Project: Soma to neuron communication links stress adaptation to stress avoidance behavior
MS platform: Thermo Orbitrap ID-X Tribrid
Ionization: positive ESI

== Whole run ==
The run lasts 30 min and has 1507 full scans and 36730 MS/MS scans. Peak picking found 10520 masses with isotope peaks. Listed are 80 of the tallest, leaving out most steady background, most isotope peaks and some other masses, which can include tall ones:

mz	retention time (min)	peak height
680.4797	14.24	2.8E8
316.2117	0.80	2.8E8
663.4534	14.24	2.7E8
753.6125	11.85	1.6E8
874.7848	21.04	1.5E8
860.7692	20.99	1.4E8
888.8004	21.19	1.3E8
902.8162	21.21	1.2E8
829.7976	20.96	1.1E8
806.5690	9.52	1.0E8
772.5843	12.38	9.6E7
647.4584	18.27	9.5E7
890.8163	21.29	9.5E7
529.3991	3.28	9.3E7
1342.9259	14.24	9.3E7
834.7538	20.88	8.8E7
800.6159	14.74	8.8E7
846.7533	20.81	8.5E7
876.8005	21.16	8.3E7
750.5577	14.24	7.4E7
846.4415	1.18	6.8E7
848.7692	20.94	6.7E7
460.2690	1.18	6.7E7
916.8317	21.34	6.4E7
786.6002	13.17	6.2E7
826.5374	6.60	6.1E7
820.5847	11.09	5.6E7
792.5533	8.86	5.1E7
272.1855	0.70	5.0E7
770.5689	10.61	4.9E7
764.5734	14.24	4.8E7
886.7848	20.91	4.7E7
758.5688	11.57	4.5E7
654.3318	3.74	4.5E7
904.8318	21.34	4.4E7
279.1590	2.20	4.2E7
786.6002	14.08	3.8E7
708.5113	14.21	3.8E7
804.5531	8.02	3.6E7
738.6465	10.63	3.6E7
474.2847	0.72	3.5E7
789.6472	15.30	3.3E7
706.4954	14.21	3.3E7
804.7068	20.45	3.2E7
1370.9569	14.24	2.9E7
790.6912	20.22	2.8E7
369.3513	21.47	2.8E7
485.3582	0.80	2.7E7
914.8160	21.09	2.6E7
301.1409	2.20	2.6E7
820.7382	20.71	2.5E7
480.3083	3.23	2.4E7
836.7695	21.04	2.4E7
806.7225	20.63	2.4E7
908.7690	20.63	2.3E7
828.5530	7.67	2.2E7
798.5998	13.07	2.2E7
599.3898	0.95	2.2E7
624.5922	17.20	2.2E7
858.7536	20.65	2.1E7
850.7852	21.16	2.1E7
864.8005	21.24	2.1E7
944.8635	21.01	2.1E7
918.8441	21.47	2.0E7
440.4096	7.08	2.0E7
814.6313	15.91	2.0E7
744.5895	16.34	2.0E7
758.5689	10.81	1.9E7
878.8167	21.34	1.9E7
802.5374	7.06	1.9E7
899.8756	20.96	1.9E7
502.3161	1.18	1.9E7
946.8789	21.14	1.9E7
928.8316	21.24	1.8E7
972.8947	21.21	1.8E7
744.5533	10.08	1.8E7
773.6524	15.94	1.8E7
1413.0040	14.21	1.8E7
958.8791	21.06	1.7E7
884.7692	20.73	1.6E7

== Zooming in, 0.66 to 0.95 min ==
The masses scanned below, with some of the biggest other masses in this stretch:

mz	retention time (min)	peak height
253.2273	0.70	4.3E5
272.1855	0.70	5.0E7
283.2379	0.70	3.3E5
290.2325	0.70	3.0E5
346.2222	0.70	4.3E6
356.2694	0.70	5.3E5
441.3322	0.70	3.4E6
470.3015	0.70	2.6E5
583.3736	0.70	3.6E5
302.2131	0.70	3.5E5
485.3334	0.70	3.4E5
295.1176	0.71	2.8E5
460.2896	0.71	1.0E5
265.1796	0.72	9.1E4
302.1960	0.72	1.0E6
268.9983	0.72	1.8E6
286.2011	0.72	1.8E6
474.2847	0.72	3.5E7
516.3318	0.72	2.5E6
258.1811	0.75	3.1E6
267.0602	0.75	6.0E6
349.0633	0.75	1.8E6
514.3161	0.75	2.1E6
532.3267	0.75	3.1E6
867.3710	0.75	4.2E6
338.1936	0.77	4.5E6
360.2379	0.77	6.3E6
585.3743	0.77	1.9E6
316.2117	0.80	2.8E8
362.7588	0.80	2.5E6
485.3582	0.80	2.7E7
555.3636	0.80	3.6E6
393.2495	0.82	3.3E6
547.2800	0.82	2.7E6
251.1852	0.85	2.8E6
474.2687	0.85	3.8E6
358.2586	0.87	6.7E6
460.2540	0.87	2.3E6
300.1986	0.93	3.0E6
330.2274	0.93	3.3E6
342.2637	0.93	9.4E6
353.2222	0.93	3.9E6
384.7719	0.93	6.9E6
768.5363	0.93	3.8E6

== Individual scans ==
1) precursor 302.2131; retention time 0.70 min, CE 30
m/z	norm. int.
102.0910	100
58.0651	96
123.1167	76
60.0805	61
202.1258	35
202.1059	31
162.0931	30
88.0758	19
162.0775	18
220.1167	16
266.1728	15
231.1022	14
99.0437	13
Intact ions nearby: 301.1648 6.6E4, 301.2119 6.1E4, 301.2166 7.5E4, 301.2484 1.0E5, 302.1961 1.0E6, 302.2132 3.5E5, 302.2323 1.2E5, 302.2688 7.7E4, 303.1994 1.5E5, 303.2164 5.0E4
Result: Tentative composition C16H30NO4+. The selected precursor is its M+2 isotope peak. The spectrum may be mixed.

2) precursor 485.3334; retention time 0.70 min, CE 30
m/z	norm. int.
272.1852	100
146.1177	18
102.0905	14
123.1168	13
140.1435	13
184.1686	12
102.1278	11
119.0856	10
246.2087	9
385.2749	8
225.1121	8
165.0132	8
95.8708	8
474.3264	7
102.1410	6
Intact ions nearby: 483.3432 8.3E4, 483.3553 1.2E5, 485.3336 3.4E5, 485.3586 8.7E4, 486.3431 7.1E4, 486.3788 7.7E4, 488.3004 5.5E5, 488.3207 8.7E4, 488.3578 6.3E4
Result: Ranked ion formulas (unconfirmed): C24H45N4O6+, score 0.40. Fragments with one fitting formula: 146.1177 C7H16NO2+, 140.1435 C9H18N+, 123.1168 C9H15+, 119.0856 C9H11+, 102.1278 C6H16N+.

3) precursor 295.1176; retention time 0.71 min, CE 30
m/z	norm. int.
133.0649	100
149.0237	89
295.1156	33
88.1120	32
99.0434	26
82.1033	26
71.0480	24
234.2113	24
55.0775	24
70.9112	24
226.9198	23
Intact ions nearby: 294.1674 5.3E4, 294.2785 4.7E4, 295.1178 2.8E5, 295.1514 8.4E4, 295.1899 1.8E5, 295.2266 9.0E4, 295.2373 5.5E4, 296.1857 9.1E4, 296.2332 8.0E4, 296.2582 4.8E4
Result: Tentative composition C15H19O6+. This scan alone may not settle the call. The spectrum may be mixed.
Peak assignments:
m/z 99.0434 C5H7O2+
m/z 133.0649 C9H9O+
m/z 149.0237 C8H5O3+
m/z 295.1156 C15H19O6+ (precursor)

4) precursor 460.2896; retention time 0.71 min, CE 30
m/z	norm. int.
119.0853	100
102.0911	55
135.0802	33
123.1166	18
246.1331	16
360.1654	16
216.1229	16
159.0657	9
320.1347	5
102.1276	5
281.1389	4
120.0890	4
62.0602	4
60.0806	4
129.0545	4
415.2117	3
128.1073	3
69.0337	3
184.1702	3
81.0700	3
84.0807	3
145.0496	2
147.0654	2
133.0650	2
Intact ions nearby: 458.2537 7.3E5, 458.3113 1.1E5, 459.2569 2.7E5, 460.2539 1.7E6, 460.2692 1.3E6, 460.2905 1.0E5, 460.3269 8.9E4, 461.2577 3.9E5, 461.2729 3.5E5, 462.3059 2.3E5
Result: Fragments with one fitting formula: 135.0802 C9H11O+, 123.1166 C9H15+, 119.0853 C9H11+, 102.0911 C5H12NO+. The spectrum may be mixed.

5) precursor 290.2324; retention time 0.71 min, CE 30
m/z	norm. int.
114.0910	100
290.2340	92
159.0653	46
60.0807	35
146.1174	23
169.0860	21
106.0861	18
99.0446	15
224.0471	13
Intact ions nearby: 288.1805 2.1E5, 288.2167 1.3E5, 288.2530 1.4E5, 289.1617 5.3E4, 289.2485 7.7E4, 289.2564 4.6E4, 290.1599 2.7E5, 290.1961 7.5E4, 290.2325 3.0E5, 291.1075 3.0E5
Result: Ranked ion formulas (unconfirmed): C15H32NO4+, score 0.88. If C15H32NO4+: assigned ions: 159.0653 C7H11O4+, 146.1174 C7H16NO2+, 114.0910 C6H12NO+, 106.0861 C4H12NO2+, 99.0446 C5H7O2+, 60.0807 C3H10N+. The spectrum may be mixed.

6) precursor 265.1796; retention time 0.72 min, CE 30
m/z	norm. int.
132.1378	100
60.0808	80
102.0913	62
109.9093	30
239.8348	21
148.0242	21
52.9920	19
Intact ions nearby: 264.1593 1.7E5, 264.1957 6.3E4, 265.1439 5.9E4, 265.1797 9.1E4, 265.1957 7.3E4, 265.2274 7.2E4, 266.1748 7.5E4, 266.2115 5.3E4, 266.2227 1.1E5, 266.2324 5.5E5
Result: Composition C16H25O3+; not identified further. This scan alone may not settle the call. Some main peaks are unassigned, so the spectrum may be mixed. The spectrum may be mixed.

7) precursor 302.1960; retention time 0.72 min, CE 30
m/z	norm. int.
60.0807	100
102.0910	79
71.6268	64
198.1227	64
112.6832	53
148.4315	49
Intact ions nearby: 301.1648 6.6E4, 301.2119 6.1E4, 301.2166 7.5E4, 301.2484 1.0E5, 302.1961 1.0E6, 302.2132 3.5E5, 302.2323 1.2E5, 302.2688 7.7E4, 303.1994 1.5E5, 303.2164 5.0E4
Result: Composition C15H28NO5+; not identified further. Some main peaks are unassigned, so the spectrum may be mixed.

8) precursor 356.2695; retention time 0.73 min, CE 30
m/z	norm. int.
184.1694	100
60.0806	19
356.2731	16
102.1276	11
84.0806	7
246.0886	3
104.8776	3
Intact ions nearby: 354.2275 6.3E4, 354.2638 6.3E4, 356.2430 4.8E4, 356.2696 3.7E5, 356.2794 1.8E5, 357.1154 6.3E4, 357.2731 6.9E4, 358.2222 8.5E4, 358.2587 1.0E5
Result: Ranked ion formulas (unconfirmed): C22H34N3O+, score 0.88. Top candidate: [M+H]+ of C22H33N3O. If C22H34N3O+: assigned ions: 184.1694 C11H22NO+, 102.1276 C6H16N+, 84.0806 C5H10N+, 60.0806 C3H10N+.

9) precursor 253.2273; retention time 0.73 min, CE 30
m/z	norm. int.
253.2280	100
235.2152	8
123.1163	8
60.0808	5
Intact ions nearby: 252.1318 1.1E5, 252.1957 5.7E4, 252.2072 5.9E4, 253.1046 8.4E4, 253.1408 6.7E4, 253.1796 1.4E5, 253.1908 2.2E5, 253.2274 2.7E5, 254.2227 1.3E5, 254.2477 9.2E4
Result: Likely formula C15H28N2O ([M+H]+, ion C15H29N2O+). The spectrum may be mixed.
Peak assignments:
m/z 60.0808 C3H10N+
m/z 123.1163 C9H15+
m/z 253.2280 C15H29N2O+ (precursor)

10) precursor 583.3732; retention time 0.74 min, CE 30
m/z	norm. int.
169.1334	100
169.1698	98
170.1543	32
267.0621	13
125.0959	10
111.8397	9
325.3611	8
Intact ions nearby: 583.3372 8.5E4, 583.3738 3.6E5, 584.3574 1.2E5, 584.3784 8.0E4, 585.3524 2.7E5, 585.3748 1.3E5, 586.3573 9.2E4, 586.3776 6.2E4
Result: Fragments with one fitting formula: 169.1698 C10H21N2+, 169.1334 C9H17N2O+, 125.0959 C8H13O+.

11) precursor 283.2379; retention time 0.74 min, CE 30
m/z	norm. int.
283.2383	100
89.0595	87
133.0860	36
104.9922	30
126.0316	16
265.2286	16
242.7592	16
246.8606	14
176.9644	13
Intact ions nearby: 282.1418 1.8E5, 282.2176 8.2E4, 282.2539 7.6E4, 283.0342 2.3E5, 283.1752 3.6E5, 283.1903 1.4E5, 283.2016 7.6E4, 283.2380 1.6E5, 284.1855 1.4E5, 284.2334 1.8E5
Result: Tentative composition C16H31N2O2+. Another ion of the same compound would help confirm this. The spectrum may be mixed.

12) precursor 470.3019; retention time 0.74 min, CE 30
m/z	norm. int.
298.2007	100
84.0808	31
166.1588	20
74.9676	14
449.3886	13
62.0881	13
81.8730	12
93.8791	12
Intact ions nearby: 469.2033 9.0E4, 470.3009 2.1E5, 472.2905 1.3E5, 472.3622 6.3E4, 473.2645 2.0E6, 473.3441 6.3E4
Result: Fragments with one fitting formula: 166.1588 C11H20N+, 84.0808 C5H10N+. Often a marker: 84.0808 (lysine or pipecolate immonium); isomers are possible.

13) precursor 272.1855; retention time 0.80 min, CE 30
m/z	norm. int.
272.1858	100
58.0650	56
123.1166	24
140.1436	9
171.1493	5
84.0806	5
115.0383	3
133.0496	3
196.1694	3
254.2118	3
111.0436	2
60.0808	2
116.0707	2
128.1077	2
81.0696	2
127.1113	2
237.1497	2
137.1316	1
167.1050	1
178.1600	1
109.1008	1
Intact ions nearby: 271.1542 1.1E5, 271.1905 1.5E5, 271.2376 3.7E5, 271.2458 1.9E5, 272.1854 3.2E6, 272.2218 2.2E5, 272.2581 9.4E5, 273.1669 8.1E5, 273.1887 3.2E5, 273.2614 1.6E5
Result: Likely formula C14H25NO4 ([M+H]+, ion C14H26NO4+). Likely class: Fatty Acyls.
Structure candidates for C14H25NO4 [M+H]+, most likely first:
COC(=O)CCC(=O)OC1CC(C)(C)NC(C)(C)C1: 0.25
CC1(C)CC(OC(=O)CCCC(=O)O)CC(C)(C)N1: 0.23
CC(CC(=O)OC1CC(C)(C)NC(C)(C)C1)C(=O)O: 0.04
none of these: 0.48
Peak assignments:
m/z 58.0650 C3H8N+
m/z 84.0806 C5H10N+
m/z 115.0383 C5H7O3+
m/z 123.1166 C9H15+
m/z 133.0496 C5H9O4+
m/z 140.1436 C9H18N+
m/z 196.1694 C12H22NO+ (C2H4O3 lost)
m/z 272.1858 C14H26NO4+ (precursor)

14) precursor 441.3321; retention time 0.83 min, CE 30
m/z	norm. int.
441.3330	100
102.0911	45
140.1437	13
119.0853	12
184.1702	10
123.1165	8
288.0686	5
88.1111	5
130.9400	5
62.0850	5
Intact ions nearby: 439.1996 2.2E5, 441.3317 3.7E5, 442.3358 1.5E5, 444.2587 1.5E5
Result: Likely formula C24H44N2O5 ([M+H]+, ion C24H45N2O5+). Likely class: Piperidines.
Structure candidates for C24H44N2O5 [M+H]+, most likely first:
CC1(C)CC(OC(=O)CCC(=O)OC2CC(C)(C)N(CCO)C(C)(C)C2)CC(C)(C)N1 (in silico): 0.12
none of these: 0.88
Peak assignments:
m/z 88.1111 C5H14N+
m/z 102.0911 C5H12NO+
m/z 119.0853 C9H11+
m/z 123.1165 C9H15+
m/z 140.1437 C9H18N+
m/z 184.1702 C11H22NO+
m/z 441.3330 C24H45N2O5+ (precursor)

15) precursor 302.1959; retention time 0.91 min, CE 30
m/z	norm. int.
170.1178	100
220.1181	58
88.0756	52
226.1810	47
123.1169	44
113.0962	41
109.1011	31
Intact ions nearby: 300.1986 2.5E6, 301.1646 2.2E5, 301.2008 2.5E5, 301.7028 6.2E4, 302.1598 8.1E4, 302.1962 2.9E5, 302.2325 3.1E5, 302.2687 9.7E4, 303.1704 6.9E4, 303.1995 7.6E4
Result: Composition C15H28NO5+; not identified further.
Peak assignments:
m/z 88.0756 C4H10NO+
m/z 109.1011 C8H13+
m/z 113.0962 C7H13O+
m/z 123.1169 C9H15+
m/z 170.1178 C9H16NO2+
m/z 220.1181 C9H18NO5+ (C6H10 lost)

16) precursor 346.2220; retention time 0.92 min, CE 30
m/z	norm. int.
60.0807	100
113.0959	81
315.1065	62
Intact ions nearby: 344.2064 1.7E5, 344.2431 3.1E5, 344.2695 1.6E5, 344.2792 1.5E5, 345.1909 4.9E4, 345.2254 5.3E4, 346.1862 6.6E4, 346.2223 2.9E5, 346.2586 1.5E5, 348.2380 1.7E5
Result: Tentative composition C17H32NO6+. This scan alone may not settle the call.
Peak assignments:
m/z 60.0807 C3H10N+
m/z 113.0959 C7H13O+

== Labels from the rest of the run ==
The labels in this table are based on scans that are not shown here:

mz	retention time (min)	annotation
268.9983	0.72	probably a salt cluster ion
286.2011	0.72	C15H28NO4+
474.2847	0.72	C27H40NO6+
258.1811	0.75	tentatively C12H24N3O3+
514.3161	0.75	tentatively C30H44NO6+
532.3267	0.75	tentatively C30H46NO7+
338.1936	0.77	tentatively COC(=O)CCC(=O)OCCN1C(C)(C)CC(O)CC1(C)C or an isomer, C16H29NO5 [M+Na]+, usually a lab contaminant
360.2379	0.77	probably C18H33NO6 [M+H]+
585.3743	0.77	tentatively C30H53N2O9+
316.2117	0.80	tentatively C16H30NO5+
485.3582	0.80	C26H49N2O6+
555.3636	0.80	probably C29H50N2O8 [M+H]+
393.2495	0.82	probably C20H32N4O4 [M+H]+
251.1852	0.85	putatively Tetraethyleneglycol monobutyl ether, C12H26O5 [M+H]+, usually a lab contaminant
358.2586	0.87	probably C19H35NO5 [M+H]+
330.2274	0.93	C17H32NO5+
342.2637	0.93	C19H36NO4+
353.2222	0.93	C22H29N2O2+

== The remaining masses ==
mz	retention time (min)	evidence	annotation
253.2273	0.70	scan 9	probably C15H28N2O [M+H]+ (the spectrum may be mixed)
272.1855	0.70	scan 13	probably C14H25NO4 [M+H]+
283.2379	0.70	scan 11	tentatively C16H31N2O2+ (the spectrum may be mixed)
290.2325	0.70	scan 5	no label
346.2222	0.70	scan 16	tentatively C17H32NO6+
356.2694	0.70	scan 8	no label
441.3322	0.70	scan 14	probably C24H44N2O5 [M+H]+
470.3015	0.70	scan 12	no label
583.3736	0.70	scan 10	no label
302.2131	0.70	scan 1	perhaps an isotope peak of C16H30NO4+
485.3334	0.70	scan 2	no label
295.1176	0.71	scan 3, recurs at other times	tentatively C15H19O6+ (the spectrum may be mixed) (perhaps background, or a peak's tail)
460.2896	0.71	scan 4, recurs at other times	no label (perhaps background, or a peak's tail)
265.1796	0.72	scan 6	probably C16H25O3+ (the spectrum may be mixed)
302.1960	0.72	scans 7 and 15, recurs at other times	probably C15H28NO5+ (the spectrum may be mixed) (perhaps background, or a peak's tail)
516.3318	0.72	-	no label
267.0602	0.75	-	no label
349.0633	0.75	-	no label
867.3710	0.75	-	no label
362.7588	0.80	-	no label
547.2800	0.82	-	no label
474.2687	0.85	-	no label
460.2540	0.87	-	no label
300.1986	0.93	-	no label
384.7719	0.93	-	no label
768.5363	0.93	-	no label